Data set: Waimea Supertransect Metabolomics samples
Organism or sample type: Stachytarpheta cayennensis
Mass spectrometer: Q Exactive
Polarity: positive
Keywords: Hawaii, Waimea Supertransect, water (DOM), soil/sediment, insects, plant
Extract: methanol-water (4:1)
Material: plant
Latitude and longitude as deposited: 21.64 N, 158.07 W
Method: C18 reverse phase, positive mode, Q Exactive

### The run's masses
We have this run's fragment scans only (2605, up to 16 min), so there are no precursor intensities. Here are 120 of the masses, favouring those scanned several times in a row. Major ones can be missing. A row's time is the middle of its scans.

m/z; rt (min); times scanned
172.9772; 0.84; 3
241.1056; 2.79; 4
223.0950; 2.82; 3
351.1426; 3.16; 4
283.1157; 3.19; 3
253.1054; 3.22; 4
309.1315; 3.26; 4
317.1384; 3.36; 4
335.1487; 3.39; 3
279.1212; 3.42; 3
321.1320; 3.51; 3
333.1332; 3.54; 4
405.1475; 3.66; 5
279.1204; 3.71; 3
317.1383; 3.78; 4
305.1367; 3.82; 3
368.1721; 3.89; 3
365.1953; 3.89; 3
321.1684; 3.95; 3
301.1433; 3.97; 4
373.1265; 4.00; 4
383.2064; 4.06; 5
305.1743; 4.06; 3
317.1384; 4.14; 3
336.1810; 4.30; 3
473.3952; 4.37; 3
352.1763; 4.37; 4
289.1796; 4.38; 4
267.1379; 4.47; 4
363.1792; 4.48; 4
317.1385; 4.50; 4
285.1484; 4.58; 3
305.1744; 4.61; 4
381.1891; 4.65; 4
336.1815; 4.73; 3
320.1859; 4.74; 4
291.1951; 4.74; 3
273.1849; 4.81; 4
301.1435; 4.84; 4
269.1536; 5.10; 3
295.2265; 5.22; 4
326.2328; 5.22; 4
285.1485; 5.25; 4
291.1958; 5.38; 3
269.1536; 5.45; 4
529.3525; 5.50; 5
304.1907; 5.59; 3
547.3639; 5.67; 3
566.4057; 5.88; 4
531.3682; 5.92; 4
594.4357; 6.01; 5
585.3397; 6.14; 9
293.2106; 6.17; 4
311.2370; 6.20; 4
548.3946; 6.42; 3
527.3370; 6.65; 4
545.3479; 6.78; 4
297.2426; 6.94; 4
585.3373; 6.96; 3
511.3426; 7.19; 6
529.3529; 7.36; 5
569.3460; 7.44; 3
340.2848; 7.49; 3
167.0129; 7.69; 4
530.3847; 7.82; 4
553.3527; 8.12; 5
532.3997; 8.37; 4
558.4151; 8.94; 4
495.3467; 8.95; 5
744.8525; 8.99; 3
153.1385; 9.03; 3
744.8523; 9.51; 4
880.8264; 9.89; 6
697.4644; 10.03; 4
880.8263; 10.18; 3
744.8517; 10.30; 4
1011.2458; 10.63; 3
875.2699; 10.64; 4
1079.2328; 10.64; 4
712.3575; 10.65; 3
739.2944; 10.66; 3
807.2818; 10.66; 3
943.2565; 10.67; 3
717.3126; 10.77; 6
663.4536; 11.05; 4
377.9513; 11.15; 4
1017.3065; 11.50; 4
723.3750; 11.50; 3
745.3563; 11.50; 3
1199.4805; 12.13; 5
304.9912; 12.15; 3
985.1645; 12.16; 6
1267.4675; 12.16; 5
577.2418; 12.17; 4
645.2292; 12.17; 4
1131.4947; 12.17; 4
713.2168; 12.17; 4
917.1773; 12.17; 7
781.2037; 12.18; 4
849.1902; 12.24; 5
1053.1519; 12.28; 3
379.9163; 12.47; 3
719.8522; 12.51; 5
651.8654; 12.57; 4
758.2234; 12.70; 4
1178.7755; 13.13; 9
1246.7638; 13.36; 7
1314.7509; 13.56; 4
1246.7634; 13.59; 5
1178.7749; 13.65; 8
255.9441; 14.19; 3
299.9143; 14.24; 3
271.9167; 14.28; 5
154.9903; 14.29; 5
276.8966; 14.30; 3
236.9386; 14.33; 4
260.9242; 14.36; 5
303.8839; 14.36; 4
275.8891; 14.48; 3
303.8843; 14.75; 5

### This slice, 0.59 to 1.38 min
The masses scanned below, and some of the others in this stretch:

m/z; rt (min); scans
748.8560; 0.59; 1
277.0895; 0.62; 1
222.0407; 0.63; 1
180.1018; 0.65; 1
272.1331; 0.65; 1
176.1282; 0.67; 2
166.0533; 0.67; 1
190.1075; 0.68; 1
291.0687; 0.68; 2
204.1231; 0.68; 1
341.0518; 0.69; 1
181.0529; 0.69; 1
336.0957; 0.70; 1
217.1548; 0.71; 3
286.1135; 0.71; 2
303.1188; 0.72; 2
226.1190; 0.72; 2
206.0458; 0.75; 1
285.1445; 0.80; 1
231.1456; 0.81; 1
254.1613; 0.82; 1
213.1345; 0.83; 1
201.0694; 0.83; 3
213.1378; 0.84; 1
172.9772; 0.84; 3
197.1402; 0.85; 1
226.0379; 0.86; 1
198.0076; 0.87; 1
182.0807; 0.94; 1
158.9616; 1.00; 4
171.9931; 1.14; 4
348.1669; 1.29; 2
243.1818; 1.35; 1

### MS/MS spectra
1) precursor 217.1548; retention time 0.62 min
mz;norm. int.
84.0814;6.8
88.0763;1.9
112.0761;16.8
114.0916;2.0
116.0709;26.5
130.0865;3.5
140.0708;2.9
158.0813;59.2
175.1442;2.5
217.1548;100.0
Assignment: Ion formula C10H21N2O3+; adduct and structure open. Likely class: Carboxylic acids and derivatives.
Assigned peaks:
  217.1548 = C10H21N2O3+ (precursor)
  175.1442 = C8H19N2O2+ (C2H2O lost)
  158.0813 = C7H12NO3+ (C3H9N lost)
  140.0708 = C7H10NO2+
  130.0865 = C6H12NO2+ (C4H9NO lost)
  116.0709 = C5H10NO2+ (C5H11NO lost)
  112.0761 = C6H10NO+ (C4H11NO2 lost)
  84.0814 = C5H10N+ (C5H11NO3 lost)

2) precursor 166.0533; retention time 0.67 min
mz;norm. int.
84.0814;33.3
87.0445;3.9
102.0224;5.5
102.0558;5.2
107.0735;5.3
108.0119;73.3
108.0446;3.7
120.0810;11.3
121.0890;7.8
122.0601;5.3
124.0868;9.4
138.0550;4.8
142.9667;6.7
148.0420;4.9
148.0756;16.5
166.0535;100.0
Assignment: Ion C5H12NO3S+, likely [M+H]+ of C5H11NO3S; structure open.
Assigned peaks:
  166.0535 = C5H12NO3S+ (precursor)
  108.0119 = C2H6NO2S+ (C3H6O lost)
  102.0558 = C4H8NO2+ (CH4OS lost)
  87.0445 = C4H7O2+ (CH5NOS lost)
  84.0814 = C5H10N+ (H2O3S lost)
Structure candidates, most likely first:
  0.18 2-(1-hydroxypropan-2-ylamino)ethanesulfonic acid, CC(CO)NCCS(=O)(=O)O as [M+H-H2O]+
  0.15 2-(prop-2-enylamino)ethanesulfonic acid, C=CCNCCS(=O)(=O)O as [M+H]+
  0.67 other

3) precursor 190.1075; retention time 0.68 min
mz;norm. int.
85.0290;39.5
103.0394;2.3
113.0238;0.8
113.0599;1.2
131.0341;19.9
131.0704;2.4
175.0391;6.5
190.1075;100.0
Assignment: Ion formula C8H16NO4+; adduct and structure open.
Assigned peaks:
  190.1075 = C8H16NO4+ (precursor)
  131.0704 = C6H11O3+ (C2H5NO lost)
  131.0341 = C5H7O4+ (C3H9N lost)
  103.0394 = C4H7O3+ (C4H9NO lost)
  85.0290 = C4H5O2+ (C4H11NO2 lost)

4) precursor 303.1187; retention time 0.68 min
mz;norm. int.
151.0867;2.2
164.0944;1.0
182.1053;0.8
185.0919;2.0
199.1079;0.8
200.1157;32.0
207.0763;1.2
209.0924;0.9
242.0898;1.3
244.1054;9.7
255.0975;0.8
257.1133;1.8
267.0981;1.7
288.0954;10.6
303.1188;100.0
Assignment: Ion C12H19N2O7+, likely [M+H]+ of C12H18N2O7; structure open. Likely class: Carboxylic acids and derivatives.
Assigned peaks:
  303.1188 = C12H19N2O7+ (precursor)
  288.0954 = C11H16N2O7+•
  267.0981 = C12H15N2O5+ (2 H2O lost)
  257.1133 = C11H17N2O5+ (CH2O2 lost)
  244.1054 = C10H16N2O5+•
  185.0919 = C8H13N2O3+ (C4H6O4 lost)
  151.0867 = C8H11N2O+ (C4H8O6 lost)
Structure candidates for C12H18N2O7 [M+H]+, most likely first:
  0.35 Mycosporine-2-glycine, COC1=C(NCC(=O)O)CC(O)(CO)CC1=NCC(=O)O
  0.05 CNC1=C(OC)C(=NC(C(=O)O)C(=O)O)CC(O)(CO)C1 (in silico)
  0.03 CCN=C1CC(O)(C(=O)O)C(O)C(NCC(=O)O)=C1OC (in silico)
  0.57 other

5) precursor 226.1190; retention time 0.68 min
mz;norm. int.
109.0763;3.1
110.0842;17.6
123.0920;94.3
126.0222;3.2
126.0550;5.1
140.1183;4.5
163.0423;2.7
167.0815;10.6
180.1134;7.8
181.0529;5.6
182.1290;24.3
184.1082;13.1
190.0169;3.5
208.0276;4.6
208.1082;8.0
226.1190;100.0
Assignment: Ion C10H16N3O3+, likely [M+H]+ of C10H15N3O3; structure open. Likely class: Carboxylic acids and derivatives.
Assigned peaks:
  226.1190 = C10H16N3O3+ (precursor)
  208.1082 = C10H14N3O2+ (H2O lost)
  184.1082 = C8H14N3O2+ (C2H2O lost)
  182.1290 = C9H16N3O+ (CO2 lost)
  180.1134 = C9H14N3O+ (CH2O2 lost)
  167.0815 = C8H11N2O2+ (C2H5NO lost)
  140.1183 = C7H14N3+ (C3H2O3 lost)
  126.0550 = C6H8NO2+ (C4H8N2O lost)
  123.0920 = C7H11N2+ (C3H5NO3 lost)
Structure candidates for C10H15N3O3 [M+H]+, most likely first:
  0.14 CC(=O)NC(Cc1cnc(C)n1C)C(=O)O (in silico)
  0.03 CC(=O)NC(Cc1c(C)ncn1C)C(=O)O (in silico)
  0.83 other

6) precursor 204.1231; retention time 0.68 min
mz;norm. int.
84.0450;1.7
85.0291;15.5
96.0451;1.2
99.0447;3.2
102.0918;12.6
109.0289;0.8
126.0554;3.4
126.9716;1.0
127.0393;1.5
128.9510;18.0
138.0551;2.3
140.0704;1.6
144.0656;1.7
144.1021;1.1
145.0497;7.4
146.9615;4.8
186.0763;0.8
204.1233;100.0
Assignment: Ion formula C9H18NO4+; adduct and structure open. A better scan would help confirm this.
Assigned peaks:
  204.1233 = C9H18NO4+ (precursor)
  145.0497 = C6H9O4+ (C3H9N lost)
  144.1021 = C7H14NO2+ (C2H4O2 lost)
  144.0656 = C6H10NO3+ (C3H8O lost)
  140.0704 = C7H10NO2+
  138.0551 = C7H8NO2+
  127.0393 = C6H7O3+
  126.0554 = C6H8NO2+
  109.0289 = C6H5O2+
  102.0918 = C5H12NO+ (C4H6O3 lost)
  99.0447 = C5H7O2+ (C4H11NO2 lost)
  96.0451 = C5H6NO+
  85.0291 = C4H5O2+ (C5H13NO2 lost)
  84.0450 = C4H6NO+ (C5H12O3 lost)

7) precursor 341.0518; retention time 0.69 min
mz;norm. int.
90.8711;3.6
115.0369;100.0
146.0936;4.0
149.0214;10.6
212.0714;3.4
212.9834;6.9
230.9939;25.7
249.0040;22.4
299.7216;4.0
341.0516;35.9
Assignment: [M+Na]+ of C9H18O10S; probably O=S(=O)(O)CC1OC(OCC(O)CO)C(O)C(O)C1O or a near isomer. Likely class: Glycerolipids.
Assigned peaks:
  341.0516 = C9H18NaO10S+ (precursor)
  249.0040 = C6H10NaO7S+ (C3H8O3 lost)
  115.0369 = C3H8NaO3+

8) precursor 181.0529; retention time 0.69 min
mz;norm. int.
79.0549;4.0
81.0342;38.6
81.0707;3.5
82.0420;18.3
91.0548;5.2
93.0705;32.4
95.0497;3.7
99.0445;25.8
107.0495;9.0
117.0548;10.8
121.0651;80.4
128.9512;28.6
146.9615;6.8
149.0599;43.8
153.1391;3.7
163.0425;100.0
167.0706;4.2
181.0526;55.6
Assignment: Best ion formula, uncertain: C6H13O4S+. This spectrum alone may not be enough to confirm it.
Assigned peaks:
  181.0526 = C6H13O4S+ (precursor)
  163.0425 = C6H11O3S+ (H2O lost)
  117.0548 = C5H9O3+ (CH4OS lost)
  99.0445 = C5H7O2+
  81.0342 = C5H5O+
Structure candidates for C6H12O4S [M+H]+, most likely first:
  0.16 C[S+]([O-])CCC(O)CC(=O)O (in silico)
  0.84 other

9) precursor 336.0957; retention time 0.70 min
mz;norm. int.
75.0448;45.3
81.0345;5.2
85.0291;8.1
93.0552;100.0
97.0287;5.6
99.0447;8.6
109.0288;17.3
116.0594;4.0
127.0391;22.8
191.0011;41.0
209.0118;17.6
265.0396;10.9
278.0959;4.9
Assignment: Comes out with scan 7, and together they fit one molecule, C9H18O10S, as [M+Na]+ there and [M+NH4]+ here. Tentatively O=S(=O)(O)CC1OC(OCC(O)CO)C(O)C(O)C1O or a related isomer (C9H18O10S, [M+NH4]+). Likely class: Glycerolipids.
Assigned peaks:
  209.0118 = C6H9O6S+
  191.0011 = C6H7O5S+
  127.0391 = C6H7O3+
  109.0288 = C6H5O2+
  99.0447 = C5H7O2+
  97.0287 = C5H5O2+
  93.0552 = C3H9O3+
  85.0291 = C4H5O2+
  81.0345 = C5H5O+
  75.0448 = C3H7O2+

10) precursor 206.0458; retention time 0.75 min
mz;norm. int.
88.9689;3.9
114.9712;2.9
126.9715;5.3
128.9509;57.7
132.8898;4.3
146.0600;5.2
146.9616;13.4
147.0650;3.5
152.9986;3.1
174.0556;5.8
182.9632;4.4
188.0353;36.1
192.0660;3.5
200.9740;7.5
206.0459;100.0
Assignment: Probably not a sample metabolite as such: iron adduct ion, FeC4H14N4O2+.

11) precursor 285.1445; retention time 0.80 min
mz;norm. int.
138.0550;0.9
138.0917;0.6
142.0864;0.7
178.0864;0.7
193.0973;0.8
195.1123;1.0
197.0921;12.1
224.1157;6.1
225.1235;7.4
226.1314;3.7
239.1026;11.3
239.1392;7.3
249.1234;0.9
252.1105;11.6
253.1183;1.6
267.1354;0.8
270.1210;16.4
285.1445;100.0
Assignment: [M+H]+ of C13H20N2O5, probably Palythene, CC=CNC1=C(OC)C(=NCC(=O)O)CC(O)(CO)C1. Likely class: Carboxylic acids and derivatives.
Assigned peaks:
  285.1445 = C13H21N2O5+ (precursor)
  270.1210 = C12H18N2O5+•
  267.1354 = C13H19N2O4+ (H2O lost)
  253.1183 = C12H17N2O4+ (CH4O lost)
  252.1105 = C12H16N2O4+•
  249.1234 = C13H17N2O3+ (2 H2O lost)
  239.1392 = C12H19N2O3+ (CH2O2 lost)
  239.1026 = C11H15N2O4+ (C2H6O lost)
  226.1314 = C11H18N2O3+•
  225.1235 = C11H17N2O3+ (C2H4O2 lost)
  224.1157 = C11H16N2O3+•
  197.0921 = C9H13N2O3+ (C4H8O2 lost)
  195.1123 = C10H15N2O2+ (C3H6O3 lost)
  193.0973 = C10H13N2O2+ (C3H8O3 lost)
  178.0864 = C10H12NO2+ (C3H9NO3 lost)
  142.0864 = C7H12NO2+ (C6H9NO3 lost)
  138.0550 = C7H8NO2+ (C6H13NO3 lost)
Structure candidates for C13H20N2O5 [M+H]+, most likely first:
  0.76 Palythene, CC=CNC1=C(OC)C(=NCC(=O)O)CC(O)(CO)C1
  0.24 other

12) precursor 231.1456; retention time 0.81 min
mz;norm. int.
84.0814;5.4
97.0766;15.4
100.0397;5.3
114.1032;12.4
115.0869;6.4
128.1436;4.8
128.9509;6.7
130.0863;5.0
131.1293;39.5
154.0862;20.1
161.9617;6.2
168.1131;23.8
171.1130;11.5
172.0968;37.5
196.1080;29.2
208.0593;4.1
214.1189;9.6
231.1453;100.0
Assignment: Ion C9H19N4O3+, likely [M+H]+ of C9H18N4O3; structure open.
Assigned peaks:
  231.1453 = C9H19N4O3+ (precursor)
  214.1189 = C9H16N3O3+ (NH3 lost)
  196.1080 = C9H14N3O2+ (H2O + NH3 lost)
  172.0968 = C8H14NO3+ (CH5N3 lost)
  171.1130 = C8H15N2O2+ (CH4N2O lost)
  168.1131 = C8H14N3O+ (CH5NO2 lost)
  154.0862 = C8H12NO2+ (CH7N3O lost)
  131.1293 = C5H15N4+ (C4H4O3 lost)
  130.0863 = C6H12NO2+ (C3H7N3O lost)
  128.1436 = C8H18N+ (CHN3O3 lost)
  115.0869 = C5H11N2O+ (C4H8N2O2 lost)
  114.1032 = C5H12N3+ (C4H7NO3 lost)
  100.0397 = C4H6NO2+ (C5H13N3O lost)
  97.0766 = C5H9N2+ (C4H10N2O3 lost)
  84.0814 = C5H10N+ (C4H9N3O3 lost)
Structure candidates for C9H18N4O3 [M+H]+, most likely first:
  0.23 N=C(N)NCCCCNC(=O)CCC(=O)O (in silico)
  0.77 other

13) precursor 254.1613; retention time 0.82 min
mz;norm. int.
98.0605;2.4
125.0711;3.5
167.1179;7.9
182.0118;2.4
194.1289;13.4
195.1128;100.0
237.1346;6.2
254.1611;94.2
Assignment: Tentatively Verpacamide A, NC(N)=NCCCC1NC(=O)C2CCCN2C1=O or a related isomer (C11H19N5O2, [M+H]+). Likely class: Carboxylic acids and derivatives.
Assigned peaks:
  254.1611 = C11H20N5O2+ (precursor)
  237.1346 = C11H17N4O2+ (NH3 lost)
  195.1128 = C10H15N2O2+ (CH5N3 lost)
  194.1289 = C10H16N3O+ (CH4N2O lost)
  167.1179 = C9H15N2O+ (C2H5N3O lost)

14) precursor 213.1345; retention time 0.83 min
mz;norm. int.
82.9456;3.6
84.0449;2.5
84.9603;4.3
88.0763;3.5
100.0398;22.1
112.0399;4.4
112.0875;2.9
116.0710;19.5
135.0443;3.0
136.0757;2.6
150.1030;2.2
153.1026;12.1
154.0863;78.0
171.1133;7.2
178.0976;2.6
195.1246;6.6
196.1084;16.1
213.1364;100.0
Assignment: Comes out with scan 12, and the two masses fit one molecule, C9H18N4O3, as [M+H]+ there and [M+H-H2O]+ here. So this ion is probably C9H17N4O2+.
Assigned peaks:
  213.1364 = C9H17N4O2+ (precursor)
  196.1084 = C9H14N3O2+ (NH3 lost)
  195.1246 = C9H15N4O+ (H2O lost)
  171.1133 = C8H15N2O2+ (CH2N2 lost)
  154.0863 = C8H12NO2+ (CH5N3 lost)
  153.1026 = C8H13N2O+ (CH4N2O lost)
  116.0710 = C5H10NO2+ (C4H7N3 lost)
  112.0399 = C5H6NO2+ (C4H11N3 lost)
  100.0398 = C4H6NO2+ (C5H11N3 lost)
  88.0763 = C4H10NO+ (C5H7N3O lost)

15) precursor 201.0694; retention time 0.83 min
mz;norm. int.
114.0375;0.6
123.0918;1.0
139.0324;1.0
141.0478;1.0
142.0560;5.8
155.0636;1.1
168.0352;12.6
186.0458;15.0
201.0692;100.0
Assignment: Ion C8H13N2O2S+, likely [M+H]+ of C8H12N2O2S; structure open.
Assigned peaks:
  201.0692 = C8H13N2O2S+ (precursor)
  186.0458 = C7H10N2O2S+•
  168.0352 = C7H8N2OS+•
  155.0636 = C7H11N2S+ (CH2O2 lost)
  141.0478 = C6H9N2S+ (C2H4O2 lost)
  139.0324 = C6H7N2S+ (C2H6O2 lost)
  123.0918 = C7H11N2+ (CH2O2S lost)
  114.0375 = C5H8NS+ (C3H5NO2 lost)

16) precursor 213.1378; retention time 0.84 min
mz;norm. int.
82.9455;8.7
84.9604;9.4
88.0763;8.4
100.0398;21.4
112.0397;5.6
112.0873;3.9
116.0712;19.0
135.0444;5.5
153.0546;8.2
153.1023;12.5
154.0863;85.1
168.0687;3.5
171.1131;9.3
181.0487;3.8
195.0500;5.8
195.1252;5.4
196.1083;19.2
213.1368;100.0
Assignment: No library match. Formula: undetermined.

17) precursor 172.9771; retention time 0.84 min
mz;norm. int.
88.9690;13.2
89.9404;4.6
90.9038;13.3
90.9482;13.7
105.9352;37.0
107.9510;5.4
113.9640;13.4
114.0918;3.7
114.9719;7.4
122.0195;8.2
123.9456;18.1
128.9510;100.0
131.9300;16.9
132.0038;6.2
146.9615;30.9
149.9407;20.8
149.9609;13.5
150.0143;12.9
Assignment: Likely inorganic or metal-containing ion.

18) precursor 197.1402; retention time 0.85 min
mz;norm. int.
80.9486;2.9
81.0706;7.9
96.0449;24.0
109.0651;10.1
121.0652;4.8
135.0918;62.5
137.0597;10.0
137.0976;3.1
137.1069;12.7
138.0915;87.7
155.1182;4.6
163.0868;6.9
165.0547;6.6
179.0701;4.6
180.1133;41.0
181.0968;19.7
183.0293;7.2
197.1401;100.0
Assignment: Best ion formula, uncertain: C9H17N4O+.
Assigned peaks:
  197.1401 = C9H17N4O+ (precursor)
  180.1133 = C9H14N3O+ (NH3 lost)
  155.1182 = C8H15N2O+ (CH2N2 lost)
  138.0915 = C8H12NO+ (CH5N3 lost)
  137.1069 = C8H13N2+ (CH4N2O lost)
  135.0918 = C8H11N2+ (CH6N2O lost)
  109.0651 = C7H9O+ (C2H8N4 lost)
  96.0449 = C5H6NO+ (C4H11N3 lost)
  81.0706 = C6H9+ (C3H8N4O lost)

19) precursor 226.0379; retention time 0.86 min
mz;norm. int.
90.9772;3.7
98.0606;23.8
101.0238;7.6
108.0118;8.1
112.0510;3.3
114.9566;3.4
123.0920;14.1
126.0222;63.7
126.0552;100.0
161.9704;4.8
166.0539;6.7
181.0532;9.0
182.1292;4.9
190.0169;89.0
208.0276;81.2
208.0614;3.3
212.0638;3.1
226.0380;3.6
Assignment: [M+H]+ of C6H11NO6S, probably succinoyltaurine, O=C(O)CCC(=O)NCCS(=O)(=O)O.
Assigned peaks:
  226.0380 = C6H12NO6S+ (precursor)
  208.0276 = C6H10NO5S+ (H2O lost)
  190.0169 = C6H8NO4S+ (2 H2O lost)
  126.0552 = C6H8NO2+
  126.0222 = C2H8NO3S+ (C4H4O3 lost)
  108.0118 = C2H6NO2S+ (C4H6O4 lost)
  101.0238 = C4H5O3+ (C2H7NO3S lost)
  98.0606 = C5H8NO+ (CH4O5S lost)
Structure candidates for C6H11NO6S [M+H]+, most likely first:
  0.77 succinoyltaurine, O=C(O)CCC(=O)NCCS(=O)(=O)O
  0.23 other

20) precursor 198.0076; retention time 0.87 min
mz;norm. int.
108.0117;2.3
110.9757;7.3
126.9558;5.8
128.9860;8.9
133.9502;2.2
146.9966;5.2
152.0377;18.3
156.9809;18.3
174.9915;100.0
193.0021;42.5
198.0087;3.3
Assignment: Likely metal adduct ion.

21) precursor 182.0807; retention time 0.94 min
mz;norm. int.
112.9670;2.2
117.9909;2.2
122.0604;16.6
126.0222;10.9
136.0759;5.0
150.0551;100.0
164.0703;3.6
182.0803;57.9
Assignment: Ion C9H12NO3+, likely [M+H]+ of C9H11NO3; structure open.
Assigned peaks:
  182.0803 = C9H12NO3+ (precursor)
  150.0551 = C8H8NO2+ (CH4O lost)
  136.0759 = C8H10NO+ (CH2O2 lost)
  122.0604 = C7H8NO+ (C2H4O2 lost)

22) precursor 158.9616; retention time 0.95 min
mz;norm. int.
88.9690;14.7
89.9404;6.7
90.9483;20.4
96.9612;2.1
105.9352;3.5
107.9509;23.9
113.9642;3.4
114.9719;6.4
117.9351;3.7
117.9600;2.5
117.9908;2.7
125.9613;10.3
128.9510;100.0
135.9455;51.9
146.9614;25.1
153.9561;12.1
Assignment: Likely salt cluster ion.

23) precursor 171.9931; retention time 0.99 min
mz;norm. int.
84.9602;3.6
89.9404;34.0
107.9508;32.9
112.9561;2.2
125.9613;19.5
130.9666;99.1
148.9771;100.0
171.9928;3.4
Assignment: Likely inorganic or metal-containing ion.

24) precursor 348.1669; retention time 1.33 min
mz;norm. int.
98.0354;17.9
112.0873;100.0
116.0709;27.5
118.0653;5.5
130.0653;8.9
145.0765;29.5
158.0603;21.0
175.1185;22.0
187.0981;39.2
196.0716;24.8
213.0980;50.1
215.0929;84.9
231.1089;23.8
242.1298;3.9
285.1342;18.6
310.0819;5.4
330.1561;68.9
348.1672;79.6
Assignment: Ion C16H22N5O4+, likely [M+H]+ of C16H21N5O4; structure open.
Assigned peaks:
  348.1672 = C16H22N5O4+ (precursor)
  330.1561 = C16H20N5O3+ (H2O lost)
  285.1342 = C15H17N4O2+ (CH5NO2 lost)
  231.1089 = C8H15N4O4+ (C8H7N lost)
  215.0929 = C11H11N4O+ (C5H11NO3 lost)
  213.0980 = C8H13N4O3+ (C8H9NO lost)
  196.0716 = C8H10N3O3+ (C8H12N2O lost)
  187.0981 = C10H11N4+ (C6H11NO4 lost)
  175.1185 = C6H15N4O2+ (C10H7NO2 lost)
  158.0603 = C10H8NO+ (C6H14N4O3 lost)
  145.0765 = C9H9N2+
  130.0653 = C9H8N+
  118.0653 = C8H8N+
  116.0709 = C5H10NO2+
  112.0873 = C5H10N3+
  98.0354 = C3H4N3O+

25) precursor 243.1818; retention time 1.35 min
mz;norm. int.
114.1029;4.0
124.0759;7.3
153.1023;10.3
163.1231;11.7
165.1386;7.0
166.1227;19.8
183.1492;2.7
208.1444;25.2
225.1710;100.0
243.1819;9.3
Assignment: Ion C11H23N4O2+, likely [M+H]+ of C11H22N4O2; structure open.
Assigned peaks:
  243.1819 = C11H23N4O2+ (precursor)
  225.1710 = C11H21N4O+ (H2O lost)
  208.1444 = C11H18N3O+ (H2O + NH3 lost)
  166.1227 = C10H16NO+ (CH7N3O lost)
  165.1386 = C10H17N2+ (CH6N2O2 lost)
  163.1231 = C10H15N2+
  153.1023 = C8H13N2O+ (C3H10N2O lost)
  124.0759 = C7H10NO+ (C4H13N3O lost)
  114.1029 = C5H12N3+ (C6H11NO2 lost)
Structure candidates for C11H22N4O2 [M+H]+, most likely first:
  0.11 CC(=O)CCCC(=O)NCCCCNC(=N)N (in silico)
  0.89 other

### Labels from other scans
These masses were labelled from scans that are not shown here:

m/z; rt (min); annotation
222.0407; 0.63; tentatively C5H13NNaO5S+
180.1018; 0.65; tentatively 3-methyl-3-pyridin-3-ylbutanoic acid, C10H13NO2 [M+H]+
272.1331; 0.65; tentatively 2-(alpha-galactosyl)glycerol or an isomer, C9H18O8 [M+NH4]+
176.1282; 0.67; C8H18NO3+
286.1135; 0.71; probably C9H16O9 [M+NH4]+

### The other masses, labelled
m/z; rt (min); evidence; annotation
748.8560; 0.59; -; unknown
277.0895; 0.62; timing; probably [M+Na]+ of the molecule that gives 272.1331 (tentatively 2-(alpha-galactosyl)glycerol or an isomer)
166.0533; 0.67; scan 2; probably C5H11NO3S [M+H]+
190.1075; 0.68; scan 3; C8H16NO4+
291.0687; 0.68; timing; probably [M+Na]+ of the molecule that gives 286.1135 (C9H16O9)
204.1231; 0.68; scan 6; probably C9H18NO4+
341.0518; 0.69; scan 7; likely O=S(=O)(O)CC1OC(OCC(O)CO)C(O)C(O)C1O or an isomer, C9H18O10S [M+Na]+
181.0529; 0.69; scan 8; tentatively C6H13O4S+
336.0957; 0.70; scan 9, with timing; probably [M+NH4]+ of the molecule that gives 341.0518 (likely O=S(=O)(O)CC1OC(OCC(O)CO)C(O)C(O)C1O or an isomer)
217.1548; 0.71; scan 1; C10H21N2O3+
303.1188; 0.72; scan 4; probably C12H18N2O7 [M+H]+
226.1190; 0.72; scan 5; probably C10H15N3O3 [M+H]+
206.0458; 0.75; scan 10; probably an iron adduct ion
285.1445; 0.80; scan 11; likely Palythene, C13H20N2O5 [M+H]+
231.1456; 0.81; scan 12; probably C9H18N4O3 [M+H]+
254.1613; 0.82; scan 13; tentatively Verpacamide A or an isomer, C11H19N5O2 [M+H]+
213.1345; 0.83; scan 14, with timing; probably [M+H-H2O]+ of the molecule that gives 231.1456 (C9H18N4O3)
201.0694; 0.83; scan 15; probably C8H12N2O2S [M+H]+
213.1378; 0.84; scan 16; unknown
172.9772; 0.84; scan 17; probably an inorganic or metal-containing ion
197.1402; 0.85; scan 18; tentatively C9H17N4O+
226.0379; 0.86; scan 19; likely succinoyltaurine, C6H11NO6S [M+H]+
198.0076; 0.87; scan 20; probably a metal adduct ion
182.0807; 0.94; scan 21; probably C9H11NO3 [M+H]+
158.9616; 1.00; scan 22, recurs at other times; probably a salt cluster ion (perhaps background, or a peak's tail)
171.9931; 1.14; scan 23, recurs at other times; probably an inorganic or metal-containing ion (perhaps background, or a peak's tail)
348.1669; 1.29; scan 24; probably C16H21N5O4 [M+H]+
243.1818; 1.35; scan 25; probably C11H22N4O2 [M+H]+

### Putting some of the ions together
- At 0.65 min, 2 masses probably come from one molecule, tentatively 2-(alpha-galactosyl)glycerol or an isomer (C9H18O8): 272.1331 [M+NH4]+ and 277.0895 [M+Na]+.
- At 0.69 min, 2 masses probably come from one molecule, likely O=S(=O)(O)CC1OC(OCC(O)CO)C(O)C(O)C1O or an isomer (C9H18O10S): 341.0518 [M+Na]+ and 336.0957 [M+NH4]+.
- At 0.71 min, 2 masses probably come from one molecule, C9H16O9: 286.1135 [M+NH4]+ and 291.0687 [M+Na]+.
- At 0.81 min, 2 masses probably come from one molecule, C9H18N4O3: 231.1456 [M+H]+ and 213.1345 [M+H-H2O]+.